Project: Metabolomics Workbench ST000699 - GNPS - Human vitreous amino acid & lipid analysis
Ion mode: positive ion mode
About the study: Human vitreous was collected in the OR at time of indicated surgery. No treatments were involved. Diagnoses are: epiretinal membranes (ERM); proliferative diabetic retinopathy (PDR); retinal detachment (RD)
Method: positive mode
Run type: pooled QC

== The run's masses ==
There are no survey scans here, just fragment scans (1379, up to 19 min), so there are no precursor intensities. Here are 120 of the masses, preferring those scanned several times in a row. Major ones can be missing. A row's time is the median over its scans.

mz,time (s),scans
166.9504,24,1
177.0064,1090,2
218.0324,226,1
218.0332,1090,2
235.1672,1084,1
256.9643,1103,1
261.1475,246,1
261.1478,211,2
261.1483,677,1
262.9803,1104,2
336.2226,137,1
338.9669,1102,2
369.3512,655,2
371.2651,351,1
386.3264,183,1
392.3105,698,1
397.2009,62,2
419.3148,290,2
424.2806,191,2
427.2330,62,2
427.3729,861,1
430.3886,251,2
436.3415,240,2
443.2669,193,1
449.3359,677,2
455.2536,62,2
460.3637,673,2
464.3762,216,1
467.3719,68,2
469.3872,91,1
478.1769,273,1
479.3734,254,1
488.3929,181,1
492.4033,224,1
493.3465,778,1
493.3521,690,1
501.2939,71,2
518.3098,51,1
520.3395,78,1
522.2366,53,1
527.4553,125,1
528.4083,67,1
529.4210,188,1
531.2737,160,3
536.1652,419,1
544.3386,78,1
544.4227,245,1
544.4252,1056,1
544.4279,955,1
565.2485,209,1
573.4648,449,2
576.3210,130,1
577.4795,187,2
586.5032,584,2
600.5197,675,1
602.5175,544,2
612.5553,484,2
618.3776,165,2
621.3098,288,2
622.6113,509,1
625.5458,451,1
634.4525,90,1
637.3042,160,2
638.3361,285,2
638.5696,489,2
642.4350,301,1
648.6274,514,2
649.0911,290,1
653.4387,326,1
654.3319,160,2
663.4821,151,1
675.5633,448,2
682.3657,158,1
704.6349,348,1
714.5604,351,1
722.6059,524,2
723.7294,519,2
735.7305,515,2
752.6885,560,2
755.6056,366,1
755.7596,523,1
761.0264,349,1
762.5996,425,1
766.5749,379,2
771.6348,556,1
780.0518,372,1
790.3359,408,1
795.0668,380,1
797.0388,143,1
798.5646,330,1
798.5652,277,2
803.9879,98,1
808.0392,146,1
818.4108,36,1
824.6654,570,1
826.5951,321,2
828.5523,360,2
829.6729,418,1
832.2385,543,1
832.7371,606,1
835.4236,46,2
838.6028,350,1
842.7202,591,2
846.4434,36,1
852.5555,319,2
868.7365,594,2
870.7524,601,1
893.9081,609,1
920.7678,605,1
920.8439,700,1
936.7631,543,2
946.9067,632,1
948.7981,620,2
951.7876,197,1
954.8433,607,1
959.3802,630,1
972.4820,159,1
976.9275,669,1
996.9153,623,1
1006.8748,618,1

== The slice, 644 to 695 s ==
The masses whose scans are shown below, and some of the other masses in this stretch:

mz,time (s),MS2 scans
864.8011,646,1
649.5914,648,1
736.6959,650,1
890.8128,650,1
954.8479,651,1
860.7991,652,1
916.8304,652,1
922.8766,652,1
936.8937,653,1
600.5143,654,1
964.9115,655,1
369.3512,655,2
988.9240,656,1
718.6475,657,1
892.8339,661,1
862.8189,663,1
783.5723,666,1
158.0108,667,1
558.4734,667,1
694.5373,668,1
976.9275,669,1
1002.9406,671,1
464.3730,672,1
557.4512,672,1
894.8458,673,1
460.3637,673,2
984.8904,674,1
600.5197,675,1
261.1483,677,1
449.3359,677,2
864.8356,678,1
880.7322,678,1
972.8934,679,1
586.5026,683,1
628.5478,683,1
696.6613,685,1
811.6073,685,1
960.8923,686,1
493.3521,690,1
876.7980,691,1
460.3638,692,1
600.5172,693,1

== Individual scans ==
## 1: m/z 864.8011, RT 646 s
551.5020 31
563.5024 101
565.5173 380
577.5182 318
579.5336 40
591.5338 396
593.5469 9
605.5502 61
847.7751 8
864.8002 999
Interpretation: Level 3: TG 51:1 | C54H102O6 | [M+NH4]+. Sum composition; the individual chains are not resolved.
Peaks:
  551.5020 C35H67O4+
  563.5024 C36H67O4+
  565.5173 C36H69O4+
  577.5182 C37H69O4+
  579.5336 C37H71O4+
  591.5338 C38H71O4+
  605.5502 C39H73O4+
  864.8002 C54H106NO6+ precursor

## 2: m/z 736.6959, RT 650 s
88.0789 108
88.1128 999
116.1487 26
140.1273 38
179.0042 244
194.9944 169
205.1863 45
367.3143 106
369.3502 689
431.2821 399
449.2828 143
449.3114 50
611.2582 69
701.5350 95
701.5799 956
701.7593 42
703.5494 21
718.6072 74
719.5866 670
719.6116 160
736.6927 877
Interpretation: Formula only (level 4): ion C50H90NO2+; adduct uncertain.
Peaks:
  88.1128 C5H14N+
  369.3502 C27H45+
  736.6927 C50H90NO2+ precursor

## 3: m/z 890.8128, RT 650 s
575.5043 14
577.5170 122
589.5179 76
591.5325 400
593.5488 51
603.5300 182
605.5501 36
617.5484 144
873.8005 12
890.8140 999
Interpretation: triacylglycerol; TG 53:2; C56H104O6; [M+NH4]+.
Peaks:
  577.5170 C37H69O4+
  589.5179 C38H69O4+
  591.5325 C38H71O4+
  593.5488 C38H73O4+
  605.5501 C39H73O4+
  617.5484 C40H73O4+
  890.8140 C56H108NO6+ precursor

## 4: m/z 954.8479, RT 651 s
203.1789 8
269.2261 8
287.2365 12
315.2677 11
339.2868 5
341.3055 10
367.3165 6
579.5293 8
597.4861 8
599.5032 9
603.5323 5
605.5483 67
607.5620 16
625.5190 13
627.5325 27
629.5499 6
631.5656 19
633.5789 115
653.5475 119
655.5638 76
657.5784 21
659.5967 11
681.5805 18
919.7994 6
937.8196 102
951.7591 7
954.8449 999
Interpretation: Lipid: TG 58:5 (C61H108O6, [M+NH4]+).
Peaks:
  203.1789 C15H23+
  269.2261 C20H29+
  287.2365 C20H31O+
  315.2677 C22H35O+
  341.3055 C21H41O3+
  597.4861 C39H65O4+
  599.5032 C39H67O4+
  603.5323 C39H71O4+
  605.5483 C39H73O4+
  625.5190 C41H69O4+
  627.5325 C41H71O4+
  629.5499 C41H73O4+
  631.5656 C41H75O4+
  633.5789 C41H77O4+
  653.5475 C43H73O4+
  655.5638 C43H75O4+
  657.5784 C43H77O4+
  659.5967 C43H79O4+
  681.5805 C45H77O4+
  937.8196 C61H109O6+ (loss of NH3)
  954.8449 C61H112NO6+ precursor

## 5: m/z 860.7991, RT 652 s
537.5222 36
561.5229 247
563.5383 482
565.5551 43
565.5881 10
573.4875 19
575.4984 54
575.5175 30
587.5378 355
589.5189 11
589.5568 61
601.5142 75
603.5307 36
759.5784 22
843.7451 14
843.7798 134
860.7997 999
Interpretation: [M+NH4]+ of C55H102O5. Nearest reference: TG O-52:3; the fit is partial. Sum composition; the individual chains are not resolved. Class: ether triacylglycerol.
Peaks:
  561.5229 C37H69O3+
  563.5383 C37H71O3+
  587.5378 C39H71O3+
  860.7997 C55H106NO5+ precursor

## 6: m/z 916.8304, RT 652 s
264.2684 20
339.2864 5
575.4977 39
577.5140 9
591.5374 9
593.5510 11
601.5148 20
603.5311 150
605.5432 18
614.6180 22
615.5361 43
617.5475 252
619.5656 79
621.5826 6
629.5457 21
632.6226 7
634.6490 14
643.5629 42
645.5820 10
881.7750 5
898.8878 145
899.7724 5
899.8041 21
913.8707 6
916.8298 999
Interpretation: Lipid: TG 55:3 (C58H106O6, [M+NH4]+).
Peaks:
  264.2684 C18H34N+
  593.5510 C38H73O4+
  615.5361 C40H71O4+
  617.5475 C40H73O4+
  619.5656 C40H75O4+
  634.6490 C42H84NO2+
  643.5629 C42H75O4+
  645.5820 C42H77O4+
  899.8041 C58H107O6+ (loss of NH3)
  916.8298 C58H110NO6+ precursor

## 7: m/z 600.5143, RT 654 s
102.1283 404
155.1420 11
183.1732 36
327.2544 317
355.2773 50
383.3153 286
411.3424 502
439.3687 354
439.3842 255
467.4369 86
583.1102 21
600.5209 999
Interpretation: Composition C35H70NO6+; not identified further. Confidence 1.00. Likely class: Glycerolipids.
Peaks:
  327.2544 C19H35O4+
  383.3153 C23H43O4+
  600.5209 C35H70NO6+ precursor

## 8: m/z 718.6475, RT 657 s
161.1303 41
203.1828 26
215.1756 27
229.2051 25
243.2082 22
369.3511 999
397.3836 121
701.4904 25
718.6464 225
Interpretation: Lipid: CE 22:4 (C49H80O2, [M+NH4]+).
Peaks:
  369.3511 C27H45+
  397.3836 C29H49+
  718.6464 C49H84NO2+ precursor

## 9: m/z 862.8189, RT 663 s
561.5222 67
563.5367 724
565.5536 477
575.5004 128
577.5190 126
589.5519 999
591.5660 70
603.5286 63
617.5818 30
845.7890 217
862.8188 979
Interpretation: Tentative composition C55H108NO5+. This ion alone may not settle the call.

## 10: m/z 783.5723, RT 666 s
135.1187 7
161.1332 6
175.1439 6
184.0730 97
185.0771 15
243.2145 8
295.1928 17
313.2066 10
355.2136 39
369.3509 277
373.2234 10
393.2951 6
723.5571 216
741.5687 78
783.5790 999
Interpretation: Mass differences fit C2H2O to 741.5687, C2H4O2 to 723.5571.

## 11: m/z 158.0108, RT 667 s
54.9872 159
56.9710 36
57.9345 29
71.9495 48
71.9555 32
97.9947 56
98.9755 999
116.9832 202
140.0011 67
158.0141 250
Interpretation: Reads as inorganic or metal-containing ion. Confidence 0.80.

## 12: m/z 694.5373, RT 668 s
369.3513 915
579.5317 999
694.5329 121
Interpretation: Tentative composition C37H77NO8P+. This scan alone may not settle the call.

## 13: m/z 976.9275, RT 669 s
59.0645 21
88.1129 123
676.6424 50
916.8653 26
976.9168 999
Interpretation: Tentative composition C62H122NO6+. Confidence 0.78.
Peaks:
  916.8653 C59H114NO5+ (loss of C3H8O)

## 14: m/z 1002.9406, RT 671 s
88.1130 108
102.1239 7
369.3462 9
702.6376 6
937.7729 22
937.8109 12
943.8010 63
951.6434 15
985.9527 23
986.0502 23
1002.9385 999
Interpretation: Tentative composition C64H124NO6+.

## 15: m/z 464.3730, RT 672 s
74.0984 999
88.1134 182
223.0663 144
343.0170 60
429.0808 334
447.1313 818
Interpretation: Tentative composition C28H50NO4+. This scan alone may not settle the call. Some main peaks are unassigned, so the spectrum may be mixed.

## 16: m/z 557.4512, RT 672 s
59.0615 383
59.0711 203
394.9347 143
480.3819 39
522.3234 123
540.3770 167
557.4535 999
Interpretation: Composition C31H61N2O6+; not identified further. This ion alone may not settle the call.

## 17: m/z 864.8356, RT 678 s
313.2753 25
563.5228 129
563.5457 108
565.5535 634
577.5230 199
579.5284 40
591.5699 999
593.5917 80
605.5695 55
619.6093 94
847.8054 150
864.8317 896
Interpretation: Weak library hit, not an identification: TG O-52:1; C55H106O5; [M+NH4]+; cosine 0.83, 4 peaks.

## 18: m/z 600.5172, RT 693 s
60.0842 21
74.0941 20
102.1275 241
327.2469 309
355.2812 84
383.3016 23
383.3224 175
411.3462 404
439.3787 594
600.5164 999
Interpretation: Composition C35H70NO6+; not identified further. Confidence 0.94. Likely class: Glycerolipids. This scan alone may not settle the call.
Peaks:
  411.3462 C25H47O4+
  439.3787 C27H51O4+
  600.5164 C35H70NO6+ precursor

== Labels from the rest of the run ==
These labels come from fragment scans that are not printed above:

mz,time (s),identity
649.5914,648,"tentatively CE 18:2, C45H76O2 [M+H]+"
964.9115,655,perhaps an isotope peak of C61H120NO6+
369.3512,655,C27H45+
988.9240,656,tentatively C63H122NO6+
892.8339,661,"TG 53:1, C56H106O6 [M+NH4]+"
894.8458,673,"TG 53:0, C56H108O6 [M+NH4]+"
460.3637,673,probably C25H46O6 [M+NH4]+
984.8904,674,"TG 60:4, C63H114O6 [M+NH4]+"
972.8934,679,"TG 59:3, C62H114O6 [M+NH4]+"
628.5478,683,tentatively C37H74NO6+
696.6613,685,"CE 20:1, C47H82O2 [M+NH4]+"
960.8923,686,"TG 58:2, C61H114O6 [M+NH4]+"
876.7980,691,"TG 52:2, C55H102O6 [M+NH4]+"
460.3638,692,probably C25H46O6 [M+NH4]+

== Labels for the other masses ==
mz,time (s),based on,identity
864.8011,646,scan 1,"TG 51:1, C54H102O6 [M+NH4]+"
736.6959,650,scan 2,C50H90NO2+
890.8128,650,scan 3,"TG 53:2, C56H104O6 [M+NH4]+"
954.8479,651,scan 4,"TG 58:5, C61H108O6 [M+NH4]+"
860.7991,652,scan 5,"tentatively TG O-52:3 or an isomer, C55H102O5 [M+NH4]+"
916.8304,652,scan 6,"TG 55:3, C58H106O6 [M+NH4]+"
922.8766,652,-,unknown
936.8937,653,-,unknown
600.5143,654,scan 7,C35H70NO6+
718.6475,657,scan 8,"CE 22:4, C49H80O2 [M+NH4]+"
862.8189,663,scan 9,tentatively C55H108NO5+
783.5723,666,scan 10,unknown
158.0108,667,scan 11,probably an inorganic or metal-containing ion
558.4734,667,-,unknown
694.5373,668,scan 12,tentatively C37H77NO8P+
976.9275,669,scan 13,tentatively C62H122NO6+
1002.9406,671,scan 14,tentatively C64H124NO6+
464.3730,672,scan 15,tentatively C28H50NO4+ (the spectrum may be mixed)
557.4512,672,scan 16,probably C31H61N2O6+
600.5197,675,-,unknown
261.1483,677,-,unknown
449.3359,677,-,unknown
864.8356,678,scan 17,unknown
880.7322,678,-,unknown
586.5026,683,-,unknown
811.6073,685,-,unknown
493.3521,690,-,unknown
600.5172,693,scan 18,probably C35H70NO6+